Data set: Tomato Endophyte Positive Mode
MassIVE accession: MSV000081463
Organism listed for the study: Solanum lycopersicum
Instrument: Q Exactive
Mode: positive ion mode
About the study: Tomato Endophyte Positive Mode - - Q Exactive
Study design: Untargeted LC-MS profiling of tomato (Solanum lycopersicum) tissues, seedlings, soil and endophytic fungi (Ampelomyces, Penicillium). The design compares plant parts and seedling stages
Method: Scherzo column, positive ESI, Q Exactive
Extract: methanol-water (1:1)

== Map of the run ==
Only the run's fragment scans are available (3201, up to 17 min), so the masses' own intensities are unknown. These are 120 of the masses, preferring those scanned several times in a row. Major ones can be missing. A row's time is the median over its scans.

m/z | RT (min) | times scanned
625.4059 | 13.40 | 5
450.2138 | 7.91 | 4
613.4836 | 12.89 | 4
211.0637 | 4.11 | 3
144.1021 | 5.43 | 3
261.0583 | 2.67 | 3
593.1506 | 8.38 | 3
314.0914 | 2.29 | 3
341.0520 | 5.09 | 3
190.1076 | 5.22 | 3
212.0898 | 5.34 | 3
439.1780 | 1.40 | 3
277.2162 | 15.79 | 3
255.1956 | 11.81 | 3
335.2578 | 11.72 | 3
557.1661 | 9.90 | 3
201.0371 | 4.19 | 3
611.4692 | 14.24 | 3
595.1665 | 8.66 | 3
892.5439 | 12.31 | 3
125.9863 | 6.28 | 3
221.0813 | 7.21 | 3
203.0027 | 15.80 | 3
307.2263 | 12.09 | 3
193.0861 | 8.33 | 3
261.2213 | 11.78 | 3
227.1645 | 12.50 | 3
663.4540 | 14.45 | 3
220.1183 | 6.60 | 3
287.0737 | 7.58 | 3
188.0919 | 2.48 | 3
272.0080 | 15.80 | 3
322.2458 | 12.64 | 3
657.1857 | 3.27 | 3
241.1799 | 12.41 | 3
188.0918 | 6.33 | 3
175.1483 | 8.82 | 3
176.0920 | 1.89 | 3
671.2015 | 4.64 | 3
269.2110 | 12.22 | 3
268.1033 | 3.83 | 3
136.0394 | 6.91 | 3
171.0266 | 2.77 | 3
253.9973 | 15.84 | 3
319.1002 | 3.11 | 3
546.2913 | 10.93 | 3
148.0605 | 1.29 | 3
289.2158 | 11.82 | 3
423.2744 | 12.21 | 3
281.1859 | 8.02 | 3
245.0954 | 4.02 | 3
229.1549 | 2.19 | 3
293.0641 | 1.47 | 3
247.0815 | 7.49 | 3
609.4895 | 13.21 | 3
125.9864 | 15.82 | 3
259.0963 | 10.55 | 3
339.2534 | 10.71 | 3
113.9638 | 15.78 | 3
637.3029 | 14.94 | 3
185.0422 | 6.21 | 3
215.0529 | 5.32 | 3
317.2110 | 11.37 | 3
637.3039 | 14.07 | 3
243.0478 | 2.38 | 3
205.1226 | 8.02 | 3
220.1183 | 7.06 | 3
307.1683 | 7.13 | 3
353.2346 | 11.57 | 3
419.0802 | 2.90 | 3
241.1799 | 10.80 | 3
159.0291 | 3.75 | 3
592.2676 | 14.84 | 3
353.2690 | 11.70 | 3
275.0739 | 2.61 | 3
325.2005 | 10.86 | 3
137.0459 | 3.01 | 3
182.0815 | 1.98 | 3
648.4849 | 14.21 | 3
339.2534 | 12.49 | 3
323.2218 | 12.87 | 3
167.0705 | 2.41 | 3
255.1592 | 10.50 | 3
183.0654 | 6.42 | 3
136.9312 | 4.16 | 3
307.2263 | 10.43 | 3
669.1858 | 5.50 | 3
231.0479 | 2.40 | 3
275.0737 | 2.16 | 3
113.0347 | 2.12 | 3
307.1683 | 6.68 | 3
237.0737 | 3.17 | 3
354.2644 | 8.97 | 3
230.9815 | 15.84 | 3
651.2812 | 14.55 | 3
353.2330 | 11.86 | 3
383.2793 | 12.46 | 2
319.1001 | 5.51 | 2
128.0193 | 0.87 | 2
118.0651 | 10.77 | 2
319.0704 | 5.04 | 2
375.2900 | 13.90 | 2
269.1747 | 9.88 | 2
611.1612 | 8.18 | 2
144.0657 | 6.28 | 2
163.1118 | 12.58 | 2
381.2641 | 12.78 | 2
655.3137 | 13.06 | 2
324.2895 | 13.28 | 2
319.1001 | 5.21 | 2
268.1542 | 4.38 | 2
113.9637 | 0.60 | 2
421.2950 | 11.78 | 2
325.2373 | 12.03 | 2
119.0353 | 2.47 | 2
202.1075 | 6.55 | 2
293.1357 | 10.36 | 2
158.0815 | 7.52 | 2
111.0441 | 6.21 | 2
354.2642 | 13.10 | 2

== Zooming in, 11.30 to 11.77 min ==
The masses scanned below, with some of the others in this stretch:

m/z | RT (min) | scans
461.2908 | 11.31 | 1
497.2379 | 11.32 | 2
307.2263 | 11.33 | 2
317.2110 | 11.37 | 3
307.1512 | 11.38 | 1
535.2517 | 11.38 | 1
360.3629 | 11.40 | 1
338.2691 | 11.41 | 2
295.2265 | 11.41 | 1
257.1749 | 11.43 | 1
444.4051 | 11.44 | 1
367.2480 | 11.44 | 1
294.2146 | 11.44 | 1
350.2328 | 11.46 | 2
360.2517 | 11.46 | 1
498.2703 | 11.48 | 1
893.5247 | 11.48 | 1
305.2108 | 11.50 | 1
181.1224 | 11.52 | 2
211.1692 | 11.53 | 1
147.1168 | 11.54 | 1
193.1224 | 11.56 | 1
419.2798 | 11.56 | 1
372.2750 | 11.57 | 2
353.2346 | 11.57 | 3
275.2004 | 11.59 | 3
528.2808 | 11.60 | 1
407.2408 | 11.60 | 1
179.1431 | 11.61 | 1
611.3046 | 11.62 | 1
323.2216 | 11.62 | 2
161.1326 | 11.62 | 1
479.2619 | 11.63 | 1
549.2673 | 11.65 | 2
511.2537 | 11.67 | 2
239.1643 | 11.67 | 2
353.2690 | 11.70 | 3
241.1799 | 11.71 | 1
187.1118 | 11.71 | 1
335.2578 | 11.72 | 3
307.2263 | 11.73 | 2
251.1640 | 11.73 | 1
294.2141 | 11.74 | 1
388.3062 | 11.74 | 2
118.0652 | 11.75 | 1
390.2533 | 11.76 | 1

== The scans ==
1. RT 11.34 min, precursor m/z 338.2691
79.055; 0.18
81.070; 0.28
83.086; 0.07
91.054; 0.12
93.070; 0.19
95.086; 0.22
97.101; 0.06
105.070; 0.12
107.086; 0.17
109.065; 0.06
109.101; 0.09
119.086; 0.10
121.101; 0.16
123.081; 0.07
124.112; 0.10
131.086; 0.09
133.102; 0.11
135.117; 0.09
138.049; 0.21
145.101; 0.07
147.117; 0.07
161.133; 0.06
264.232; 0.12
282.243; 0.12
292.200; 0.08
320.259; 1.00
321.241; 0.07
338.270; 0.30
Likely formula C20H35NO3 ([M+H]+, ion C20H36NO3+).
Assigned peaks:
- 338.270 C20H36NO3+ precursor
- 320.259 C20H34NO2+ (loss of H2O)
- 282.243 C17H32NO2+ (loss of C3H4O)
- 264.232 C17H30NO+ (loss of C3H6O2)
- 161.133 C12H17+
- 147.117 C11H15+
- 145.101 C11H13+
- 135.117 C10H15+
- 133.102 C10H13+
- 131.086 C10H11+
- 124.112 C8H14N+
- 123.081 C8H11O+
- 119.086 C9H11+
- 109.101 C8H13+
- 109.065 C7H9O+
- 107.086 C8H11+
- 105.070 C8H9+
- 97.101 C7H13+
- 95.086 C7H11+
- 93.070 C7H9+
- 91.054 C7H7+
- 83.086 C6H11+
- 81.070 C6H9+
- 79.055 C6H7+

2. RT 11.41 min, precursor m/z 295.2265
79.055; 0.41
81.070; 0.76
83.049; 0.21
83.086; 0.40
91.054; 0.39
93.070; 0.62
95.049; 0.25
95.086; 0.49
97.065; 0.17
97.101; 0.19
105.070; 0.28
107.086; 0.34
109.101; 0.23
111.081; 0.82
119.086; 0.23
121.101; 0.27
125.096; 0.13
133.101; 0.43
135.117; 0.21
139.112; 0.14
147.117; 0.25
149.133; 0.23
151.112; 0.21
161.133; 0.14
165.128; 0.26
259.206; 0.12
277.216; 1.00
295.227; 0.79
Composition C18H31O3+; not identified further.
Assigned peaks:
- 295.227 C18H31O3+ precursor
- 277.216 C18H29O2+ (loss of H2O)
- 259.206 C18H27O+ (loss of 2 H2O)
- 165.128 C11H17O+
- 161.133 C12H17+
- 151.112 C10H15O+
- 149.133 C11H17+
- 147.117 C11H15+
- 139.112 C9H15O+
- 135.117 C10H15+
- 133.101 C10H13+
- 125.096 C8H13O+
- 119.086 C9H11+
- 111.081 C7H11O+
- 109.101 C8H13+
- 107.086 C8H11+
- 105.070 C8H9+
- 97.101 C7H13+
- 97.065 C6H9O+
- 95.086 C7H11+
- 95.049 C6H7O+
- 93.070 C7H9+
- 91.054 C7H7+
- 83.086 C6H11+
- 83.049 C5H7O+
- 81.070 C6H9+
- 79.055 C6H7+

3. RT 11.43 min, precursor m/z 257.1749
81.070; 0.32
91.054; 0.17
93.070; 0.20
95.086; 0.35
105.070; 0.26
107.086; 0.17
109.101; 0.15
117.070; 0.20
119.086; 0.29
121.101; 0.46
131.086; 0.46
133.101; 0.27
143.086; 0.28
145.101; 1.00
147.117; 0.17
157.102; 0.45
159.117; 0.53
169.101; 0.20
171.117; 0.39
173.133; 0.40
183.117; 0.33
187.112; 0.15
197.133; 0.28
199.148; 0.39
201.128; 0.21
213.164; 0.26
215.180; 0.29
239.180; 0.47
Likely formula C14H24O4 ([M+H]+, ion C14H25O4+).
Assigned peaks:
- 187.112 C13H15O+
- 173.133 C13H17+
- 171.117 C13H15+
- 169.101 C13H13+
- 159.117 C12H15+
- 157.102 C12H13+
- 147.117 C11H15+
- 145.101 C11H13+
- 143.086 C11H11+
- 133.101 C10H13+
- 131.086 C10H11+
- 119.086 C9H11+
- 117.070 C9H9+
- 109.101 C8H13+
- 107.086 C8H11+
- 105.070 C8H9+
- 95.086 C7H11+
- 93.070 C7H9+
- 91.054 C7H7+
- 81.070 C6H9+

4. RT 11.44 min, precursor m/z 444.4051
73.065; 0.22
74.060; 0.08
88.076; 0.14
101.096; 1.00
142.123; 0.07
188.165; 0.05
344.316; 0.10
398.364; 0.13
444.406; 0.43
Best ion formula, uncertain: C26H54NO4+.
Assigned peaks:
- 444.406 C26H54NO4+ precursor
- 398.364 C24H48NO3+ (loss of C2H6O)
- 344.316 C20H42NO3+
- 188.165 C10H22NO2+
- 142.123 C8H16NO+
- 101.096 C6H13O+
- 88.076 C4H10NO+
- 74.060 C3H8NO+
- 73.065 C4H9O+

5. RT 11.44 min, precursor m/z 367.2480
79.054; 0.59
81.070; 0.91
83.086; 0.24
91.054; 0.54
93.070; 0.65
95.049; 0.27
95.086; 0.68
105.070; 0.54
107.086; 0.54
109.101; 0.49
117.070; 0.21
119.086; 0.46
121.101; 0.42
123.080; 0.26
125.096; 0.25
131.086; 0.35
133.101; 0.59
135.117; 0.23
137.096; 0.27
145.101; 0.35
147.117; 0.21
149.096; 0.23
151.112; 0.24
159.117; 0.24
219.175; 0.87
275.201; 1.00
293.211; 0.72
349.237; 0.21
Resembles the [M+H-H2O]+ spectrum of FA 18:2;O3 (m/z 311.2217); the precursor differs by +C3H4O. That gives C21H35O5+. The formula is firmer than the structure.
Assigned peaks:
- 349.237 C21H33O4+ (loss of H2O)
- 293.211 C18H29O3+ (loss of C3H6O2)
- 275.201 C18H27O2+ (loss of C3H8O3)
- 159.117 C12H15+
- 151.112 C10H15O+
- 149.096 C10H13O+
- 147.117 C11H15+
- 145.101 C11H13+
- 137.096 C9H13O+
- 135.117 C10H15+
- 133.101 C10H13+
- 131.086 C10H11+
- 125.096 C8H13O+
- 123.080 C8H11O+
- 119.086 C9H11+
- 117.070 C9H9+
- 109.101 C8H13+
- 107.086 C8H11+
- 105.070 C8H9+
- 95.086 C7H11+
- 95.049 C6H7O+
- 93.070 C7H9+
- 91.054 C7H7+
- 83.086 C6H11+
- 81.070 C6H9+
- 79.054 C6H7+

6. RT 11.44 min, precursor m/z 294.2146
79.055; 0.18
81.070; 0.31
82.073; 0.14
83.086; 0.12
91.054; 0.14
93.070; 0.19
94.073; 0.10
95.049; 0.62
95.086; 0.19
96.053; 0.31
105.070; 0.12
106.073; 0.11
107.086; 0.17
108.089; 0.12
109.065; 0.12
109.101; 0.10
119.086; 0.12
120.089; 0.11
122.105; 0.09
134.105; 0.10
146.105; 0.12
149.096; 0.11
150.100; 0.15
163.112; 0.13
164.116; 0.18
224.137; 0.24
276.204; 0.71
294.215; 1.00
Composition C18H29O3+; not identified further. The selected precursor is its M+1 isotope peak.

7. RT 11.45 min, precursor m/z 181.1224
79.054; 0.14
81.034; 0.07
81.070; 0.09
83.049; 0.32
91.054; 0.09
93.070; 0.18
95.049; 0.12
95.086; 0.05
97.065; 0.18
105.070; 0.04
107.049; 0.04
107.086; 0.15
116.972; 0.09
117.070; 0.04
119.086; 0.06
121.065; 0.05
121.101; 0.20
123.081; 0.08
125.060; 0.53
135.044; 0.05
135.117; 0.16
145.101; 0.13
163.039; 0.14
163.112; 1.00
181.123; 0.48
Likely formula C11H16O2 ([M+H]+, ion C11H17O2+).
Candidates for C11H16O2 [M+H]+, with the chance of each:
- 3-methyl-1-(7-oxabicyclo[2.2.1]heptan-2-yl)but-2-en-1-one, CC(C)=CC(=O)C1CC2CCC1O2: 0.10
- 2,2-dimethyl-5,6,7,8-tetrahydro-3H-chromen-4-one, CC1(C)CC(=O)C2=C(CCCC2)O1: 0.06
- CC(C)=CC(=O)CC1CCCC1=O (in silico): 0.03
- something else: 0.81
Assigned peaks:
- 181.123 C11H17O2+ precursor
- 163.112 C11H15O+ (loss of H2O)
- 145.101 C11H13+ (loss of 2 H2O)
- 135.117 C10H15+ (loss of CH2O2)
- 125.060 C7H9O2+ (loss of C4H8)
- 123.081 C8H11O+ (loss of C3H6O)
- 121.065 C8H9O+ (loss of C3H8O)
- 119.086 C9H11+ (loss of C2H6O2)
- 117.070 C9H9+
- 107.086 C8H11+ (loss of C3H6O2)
- 107.049 C7H7O+ (loss of C4H10O)
- 105.070 C8H9+ (loss of C3H8O2)
- 97.065 C6H9O+ (loss of C5H8O)
- 95.086 C7H11+ (loss of C4H6O2)
- 95.049 C6H7O+ (loss of C5H10O)
- 93.070 C7H9+ (loss of C4H8O2)
- 91.054 C7H7+ (loss of C4H10O2)
- 83.049 C5H7O+ (loss of C6H10O)
- 81.070 C6H9+
- 81.034 C5H5O+
- 79.054 C6H7+

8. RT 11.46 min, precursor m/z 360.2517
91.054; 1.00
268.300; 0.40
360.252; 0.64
Elutes with scan 1, and the two masses fit one molecule, C20H35NO3, as [M+H]+ there and [M+Na]+ here. That would make the ion C20H35NNaO3+.
Assigned peaks:
- 360.252 C20H35NNaO3+ precursor
- 91.054 C7H7+

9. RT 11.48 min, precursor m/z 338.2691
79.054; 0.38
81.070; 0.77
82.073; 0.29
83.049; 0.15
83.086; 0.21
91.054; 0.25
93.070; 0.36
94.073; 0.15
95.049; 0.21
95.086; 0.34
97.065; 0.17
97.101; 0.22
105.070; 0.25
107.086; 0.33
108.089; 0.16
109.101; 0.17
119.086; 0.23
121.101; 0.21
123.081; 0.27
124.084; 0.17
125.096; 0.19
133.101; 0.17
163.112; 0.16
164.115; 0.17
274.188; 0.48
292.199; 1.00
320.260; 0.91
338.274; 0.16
Composition C20H36NO3+; not identified further.
Assigned peaks:
- 320.260 C20H34NO2+ (loss of H2O)
- 163.112 C11H15O+
- 133.101 C10H13+
- 125.096 C8H13O+
- 123.081 C8H11O+
- 119.086 C9H11+
- 109.101 C8H13+
- 107.086 C8H11+
- 105.070 C8H9+
- 97.101 C7H13+
- 97.065 C6H9O+
- 95.086 C7H11+
- 95.049 C6H7O+
- 93.070 C7H9+
- 91.054 C7H7+
- 83.086 C6H11+
- 83.049 C5H7O+
- 81.070 C6H9+
- 79.054 C6H7+

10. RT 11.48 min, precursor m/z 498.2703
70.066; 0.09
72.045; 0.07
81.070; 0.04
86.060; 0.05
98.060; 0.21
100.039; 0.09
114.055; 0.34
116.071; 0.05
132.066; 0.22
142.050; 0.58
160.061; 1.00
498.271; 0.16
Best ion formula, uncertain: C25H40NO9+.
Assigned peaks:
- 498.271 C25H40NO9+ precursor
- 160.061 C6H10NO4+
- 142.050 C6H8NO3+
- 132.066 C5H10NO3+
- 116.071 C5H10NO2+
- 114.055 C5H8NO2+
- 100.039 C4H6NO2+
- 98.060 C5H8NO+
- 86.060 C4H8NO+
- 81.070 C6H9+
- 72.045 C3H6NO+
- 70.066 C4H8N+

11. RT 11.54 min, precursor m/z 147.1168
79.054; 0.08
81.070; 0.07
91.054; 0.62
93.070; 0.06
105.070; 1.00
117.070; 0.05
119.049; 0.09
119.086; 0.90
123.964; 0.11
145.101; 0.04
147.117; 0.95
Composition C11H15+; not identified further.
Assigned peaks:
- 147.117 C11H15+ precursor
- 119.086 C9H11+ (loss of C2H4)
- 117.070 C9H9+ (loss of C2H6)
- 105.070 C8H9+ (loss of C3H6)
- 93.070 C7H9+ (loss of C4H6)
- 91.054 C7H7+ (loss of C4H8)
- 81.070 C6H9+ (loss of C5H6)
- 79.054 C6H7+ (loss of C5H8)

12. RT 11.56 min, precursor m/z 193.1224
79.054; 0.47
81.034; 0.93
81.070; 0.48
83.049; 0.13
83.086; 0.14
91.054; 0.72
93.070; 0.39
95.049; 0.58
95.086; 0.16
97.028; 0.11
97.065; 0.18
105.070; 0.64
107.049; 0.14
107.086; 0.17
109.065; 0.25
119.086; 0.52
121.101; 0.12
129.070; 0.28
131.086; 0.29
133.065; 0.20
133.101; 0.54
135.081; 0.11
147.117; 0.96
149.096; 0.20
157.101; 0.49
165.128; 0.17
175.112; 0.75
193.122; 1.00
Composition C12H17O2+; not identified further.
Assigned peaks:
- 193.122 C12H17O2+ precursor
- 175.112 C12H15O+ (loss of H2O)
- 165.128 C11H17O+ (loss of CO)
- 157.101 C12H13+ (loss of 2 H2O)
- 149.096 C10H13O+ (loss of C2H4O)
- 147.117 C11H15+ (loss of CH2O2)
- 135.081 C9H11O+ (loss of C3H6O)
- 133.101 C10H13+ (loss of C2H4O2)
- 133.065 C9H9O+ (loss of C3H8O)
- 131.086 C10H11+ (loss of C2H6O2)
- 129.070 C10H9+
- 119.086 C9H11+ (loss of C3H6O2)
- 109.065 C7H9O+ (loss of C5H8O)
- 107.086 C8H11+ (loss of C4H6O2)
- 107.049 C7H7O+ (loss of C5H10O)
- 105.070 C8H9+ (loss of C4H8O2)
- 97.065 C6H9O+ (loss of C6H8O)
- 97.028 C5H5O2+ (loss of C7H12)
- 95.086 C7H11+ (loss of C5H6O2)
- 95.049 C6H7O+ (loss of C6H10O)
- 93.070 C7H9+
- 91.054 C7H7+
- 83.086 C6H11+
- 83.049 C5H7O+
- 81.070 C6H9+
- 81.034 C5H5O+
- 79.054 C6H7+

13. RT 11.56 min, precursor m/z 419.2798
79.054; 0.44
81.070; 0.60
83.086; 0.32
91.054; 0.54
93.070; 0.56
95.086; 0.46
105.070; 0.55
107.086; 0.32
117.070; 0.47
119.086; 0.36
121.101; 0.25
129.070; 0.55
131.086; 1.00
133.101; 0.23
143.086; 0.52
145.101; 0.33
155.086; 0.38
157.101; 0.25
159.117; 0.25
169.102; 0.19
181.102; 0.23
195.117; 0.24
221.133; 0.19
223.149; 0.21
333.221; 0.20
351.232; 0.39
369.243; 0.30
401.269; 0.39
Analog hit: 19-Hydroxybufalin | CC12CCC3C(CCC4CC(O)CCC43CO)C1(O)CCC2c1ccc(=O)oc1 | [M+H]+ | delta +16.0313 | +CH4. Likely C25H38O5, observed as [M+H]+. Treat the relationship as a lead only.
Assigned peaks:
- 159.117 C12H15+
- 157.101 C12H13+
- 145.101 C11H13+
- 143.086 C11H11+
- 133.101 C10H13+
- 131.086 C10H11+
- 129.070 C10H9+
- 119.086 C9H11+
- 117.070 C9H9+
- 107.086 C8H11+
- 105.070 C8H9+
- 95.086 C7H11+
- 93.070 C7H9+
- 91.054 C7H7+
- 83.086 C6H11+
- 81.070 C6H9+
- 79.054 C6H7+

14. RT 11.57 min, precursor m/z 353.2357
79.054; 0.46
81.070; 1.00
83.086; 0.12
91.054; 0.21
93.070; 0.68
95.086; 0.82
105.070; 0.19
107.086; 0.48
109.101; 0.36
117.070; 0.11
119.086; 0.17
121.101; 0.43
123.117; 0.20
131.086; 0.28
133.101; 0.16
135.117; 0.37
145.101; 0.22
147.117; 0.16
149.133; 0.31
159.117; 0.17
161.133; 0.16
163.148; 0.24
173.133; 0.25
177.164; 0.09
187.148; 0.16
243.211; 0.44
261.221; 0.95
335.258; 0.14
Small ions: 173.133 C13H17+, 163.148 C12H19+, 161.133 C12H17+, 159.117 C12H15+, 149.133 C11H17+, 147.117 C11H15+, 145.101 C11H13+, 135.117 C10H15+, 133.101 C10H13+, 131.086 C10H11+, 123.117 C9H15+, 119.086 C9H11+, 117.070 C9H9+, 109.101 C8H13+, 107.086 C8H11+, 105.070 C8H9+, 95.086 C7H11+, 93.070 C7H9+, 91.054 C7H7+, 83.086 C6H11+, 81.070 C6H9+, 79.054 C6H7+. Commonly read as 91.054 (benzyl or tropylium), though other structures fit.

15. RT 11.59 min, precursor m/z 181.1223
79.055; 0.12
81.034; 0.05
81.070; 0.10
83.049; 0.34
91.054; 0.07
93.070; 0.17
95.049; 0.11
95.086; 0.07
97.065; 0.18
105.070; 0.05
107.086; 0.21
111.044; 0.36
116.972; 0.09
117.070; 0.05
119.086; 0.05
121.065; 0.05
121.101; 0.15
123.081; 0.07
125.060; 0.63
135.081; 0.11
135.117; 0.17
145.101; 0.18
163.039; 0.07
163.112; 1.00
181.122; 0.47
Likely formula C11H16O2 ([M+H]+, ion C11H17O2+).
Candidates for C11H16O2 [M+H]+, with the chance of each:
- 3-methyl-1-(7-oxabicyclo[2.2.1]heptan-2-yl)but-2-en-1-one, CC(C)=CC(=O)C1CC2CCC1O2: 0.10
- 2,2-dimethyl-5,6,7,8-tetrahydro-3H-chromen-4-one, CC1(C)CC(=O)C2=C(CCCC2)O1: 0.06
- CC(C)=CC(=O)CC1CCCC1=O (in silico): 0.03
- something else: 0.81
Assigned peaks:
- 181.122 C11H17O2+ precursor
- 163.112 C11H15O+ (loss of H2O)
- 145.101 C11H13+ (loss of 2 H2O)
- 135.117 C10H15+ (loss of CH2O2)
- 135.081 C9H11O+ (loss of C2H6O)
- 125.060 C7H9O2+ (loss of C4H8)
- 123.081 C8H11O+ (loss of C3H6O)
- 121.065 C8H9O+ (loss of C3H8O)
- 119.086 C9H11+ (loss of C2H6O2)
- 117.070 C9H9+
- 111.044 C6H7O2+ (loss of C5H10)
- 107.086 C8H11+ (loss of C3H6O2)
- 105.070 C8H9+ (loss of C3H8O2)
- 97.065 C6H9O+ (loss of C5H8O)
- 95.086 C7H11+ (loss of C4H6O2)
- 95.049 C6H7O+ (loss of C5H10O)
- 93.070 C7H9+ (loss of C4H8O2)
- 91.054 C7H7+ (loss of C4H10O2)
- 83.049 C5H7O+ (loss of C6H10O)
- 81.070 C6H9+
- 81.034 C5H5O+
- 79.055 C6H7+

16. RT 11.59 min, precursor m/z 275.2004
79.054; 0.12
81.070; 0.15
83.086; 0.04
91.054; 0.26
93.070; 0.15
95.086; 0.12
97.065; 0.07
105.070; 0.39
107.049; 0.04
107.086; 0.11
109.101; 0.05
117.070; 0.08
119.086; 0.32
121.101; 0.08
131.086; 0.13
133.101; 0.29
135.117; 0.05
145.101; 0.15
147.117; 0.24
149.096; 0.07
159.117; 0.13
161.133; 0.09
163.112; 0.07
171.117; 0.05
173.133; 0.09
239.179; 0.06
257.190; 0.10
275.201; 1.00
Composition C18H27O2+; not identified further. Class: Fatty Acyls. Possibly formed in the source.
Assigned peaks:
- 275.201 C18H27O2+ precursor
- 257.190 C18H25O+ (loss of H2O)
- 239.179 C18H23+ (loss of 2 H2O)
- 173.133 C13H17+
- 171.117 C13H15+
- 163.112 C11H15O+
- 161.133 C12H17+
- 159.117 C12H15+
- 149.096 C10H13O+
- 147.117 C11H15+
- 145.101 C11H13+
- 135.117 C10H15+
- 133.101 C10H13+
- 131.086 C10H11+
- 119.086 C9H11+
- 117.070 C9H9+
- 109.101 C8H13+
- 107.086 C8H11+
- 107.049 C7H7O+
- 105.070 C8H9+
- 97.065 C6H9O+
- 95.086 C7H11+
- 93.070 C7H9+
- 91.054 C7H7+
- 83.086 C6H11+
- 81.070 C6H9+
- 79.054 C6H7+

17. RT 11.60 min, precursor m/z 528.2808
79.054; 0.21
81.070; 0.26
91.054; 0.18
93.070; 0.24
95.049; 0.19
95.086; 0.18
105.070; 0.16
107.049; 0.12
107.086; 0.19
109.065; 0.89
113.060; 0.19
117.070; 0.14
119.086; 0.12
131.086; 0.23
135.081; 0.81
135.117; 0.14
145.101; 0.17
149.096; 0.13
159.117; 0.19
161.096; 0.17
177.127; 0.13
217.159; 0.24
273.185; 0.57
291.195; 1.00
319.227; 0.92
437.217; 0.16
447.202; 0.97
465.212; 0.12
Likely formula C26H38O10 ([M+NH4]+, ion C26H42NO10+).
Assigned peaks:
- 465.212 C24H33O9+
- 447.202 C24H31O8+
- 437.217 C23H33O8+ (loss of C3H9NO2)
- 319.227 C20H31O3+
- 291.195 C18H27O3+
- 273.185 C18H25O2+
- 217.159 C15H21O+
- 177.127 C12H17O+
- 161.096 C11H13O+
- 159.117 C12H15+
- 149.096 C10H13O+
- 145.101 C11H13+
- 135.117 C10H15+
- 135.081 C9H11O+
- 131.086 C10H11+
- 119.086 C9H11+
- 117.070 C9H9+
- 113.060 C6H9O2+
- 109.065 C7H9O+
- 107.086 C8H11+
- 107.049 C7H7O+
- 105.070 C8H9+
- 95.086 C7H11+
- 95.049 C6H7O+
- 93.070 C7H9+
- 91.054 C7H7+
- 81.070 C6H9+
- 79.054 C6H7+

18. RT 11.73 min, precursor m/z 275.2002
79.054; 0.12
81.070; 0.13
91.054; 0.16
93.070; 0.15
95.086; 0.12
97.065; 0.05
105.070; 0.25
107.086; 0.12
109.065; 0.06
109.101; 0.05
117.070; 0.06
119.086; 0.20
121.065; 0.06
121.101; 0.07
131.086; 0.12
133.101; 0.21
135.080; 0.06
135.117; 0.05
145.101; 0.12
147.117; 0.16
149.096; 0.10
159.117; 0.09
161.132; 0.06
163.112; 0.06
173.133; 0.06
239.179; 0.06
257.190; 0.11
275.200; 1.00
Composition C18H27O2+; not identified further. Class: Fatty Acyls. Possibly formed in the source.
Assigned peaks:
- 275.200 C18H27O2+ precursor
- 257.190 C18H25O+ (loss of H2O)
- 239.179 C18H23+ (loss of 2 H2O)
- 173.133 C13H17+
- 163.112 C11H15O+
- 161.132 C12H17+
- 159.117 C12H15+
- 149.096 C10H13O+
- 147.117 C11H15+
- 145.101 C11H13+
- 135.117 C10H15+
- 135.080 C9H11O+
- 133.101 C10H13+
- 131.086 C10H11+
- 121.065 C8H9O+
- 119.086 C9H11+
- 117.070 C9H9+
- 109.101 C8H13+
- 109.065 C7H9O+
- 107.086 C8H11+
- 105.070 C8H9+
- 97.065 C6H9O+
- 95.086 C7H11+
- 93.070 C7H9+
- 91.054 C7H7+
- 81.070 C6H9+
- 79.054 C6H7+

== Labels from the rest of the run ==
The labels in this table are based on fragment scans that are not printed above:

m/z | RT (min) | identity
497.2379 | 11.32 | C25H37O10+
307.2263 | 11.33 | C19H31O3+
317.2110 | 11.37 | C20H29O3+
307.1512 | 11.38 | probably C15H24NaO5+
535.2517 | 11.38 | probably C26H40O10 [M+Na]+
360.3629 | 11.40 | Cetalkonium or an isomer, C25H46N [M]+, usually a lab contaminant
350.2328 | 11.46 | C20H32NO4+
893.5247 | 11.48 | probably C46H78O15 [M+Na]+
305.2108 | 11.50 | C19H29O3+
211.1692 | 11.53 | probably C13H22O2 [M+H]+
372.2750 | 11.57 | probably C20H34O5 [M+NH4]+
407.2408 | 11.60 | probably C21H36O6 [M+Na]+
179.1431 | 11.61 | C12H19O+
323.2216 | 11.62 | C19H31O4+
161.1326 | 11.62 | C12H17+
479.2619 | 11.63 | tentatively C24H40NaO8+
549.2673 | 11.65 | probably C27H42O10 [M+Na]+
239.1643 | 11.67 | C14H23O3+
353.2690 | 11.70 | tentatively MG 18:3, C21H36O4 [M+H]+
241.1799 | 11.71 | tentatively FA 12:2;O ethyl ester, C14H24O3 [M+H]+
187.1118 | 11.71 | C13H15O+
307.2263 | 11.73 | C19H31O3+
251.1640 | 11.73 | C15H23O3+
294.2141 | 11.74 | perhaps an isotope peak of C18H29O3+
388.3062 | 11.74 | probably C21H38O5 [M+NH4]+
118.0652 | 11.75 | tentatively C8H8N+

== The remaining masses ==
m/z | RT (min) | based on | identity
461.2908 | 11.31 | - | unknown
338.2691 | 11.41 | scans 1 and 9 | probably C20H35NO3 [M+H]+
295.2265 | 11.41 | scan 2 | C18H31O3+
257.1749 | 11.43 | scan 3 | probably C14H24O4 [M+H]+
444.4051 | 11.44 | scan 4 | tentatively C26H54NO4+
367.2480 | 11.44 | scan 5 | C21H35O5+
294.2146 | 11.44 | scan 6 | perhaps an isotope peak of C18H29O3+
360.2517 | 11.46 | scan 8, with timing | probably [M+Na]+ of the molecule that gives 338.2691 (C20H35NO3)
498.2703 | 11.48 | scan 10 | tentatively C25H40NO9+
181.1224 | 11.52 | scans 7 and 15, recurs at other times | probably C11H16O2 [M+H]+ (perhaps background, or a peak's tail)
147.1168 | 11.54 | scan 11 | C11H15+
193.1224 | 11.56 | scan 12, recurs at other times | C12H17O2+ (perhaps background, or a peak's tail)
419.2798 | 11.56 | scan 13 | probably C25H38O5 [M+H]+
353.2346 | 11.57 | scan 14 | unknown
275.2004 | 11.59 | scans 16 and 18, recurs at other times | C18H27O2+ (perhaps background, or a peak's tail)
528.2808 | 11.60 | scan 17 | probably C26H38O10 [M+NH4]+
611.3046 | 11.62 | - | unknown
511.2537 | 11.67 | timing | probably [M+H]+ of the molecule that gives 528.2808 (C26H38O10)
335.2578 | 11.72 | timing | probably [M+H-H2O]+ of the molecule that gives 353.2690 (tentatively MG 18:3)
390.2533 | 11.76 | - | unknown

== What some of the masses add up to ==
- At 11.41 min, 2 masses probably come from one molecule, C20H35NO3: 338.2691 [M+H]+ and 360.2517 [M+Na]+.
- At 11.60 min, 2 masses probably come from one molecule, C26H38O10: 528.2808 [M+NH4]+ and 511.2537 [M+H]+.
- At 11.70 min, 2 masses probably come from one molecule, tentatively MG 18:3 (C21H36O4): 353.2690 [M+H]+ and 335.2578 [M+H-H2O]+.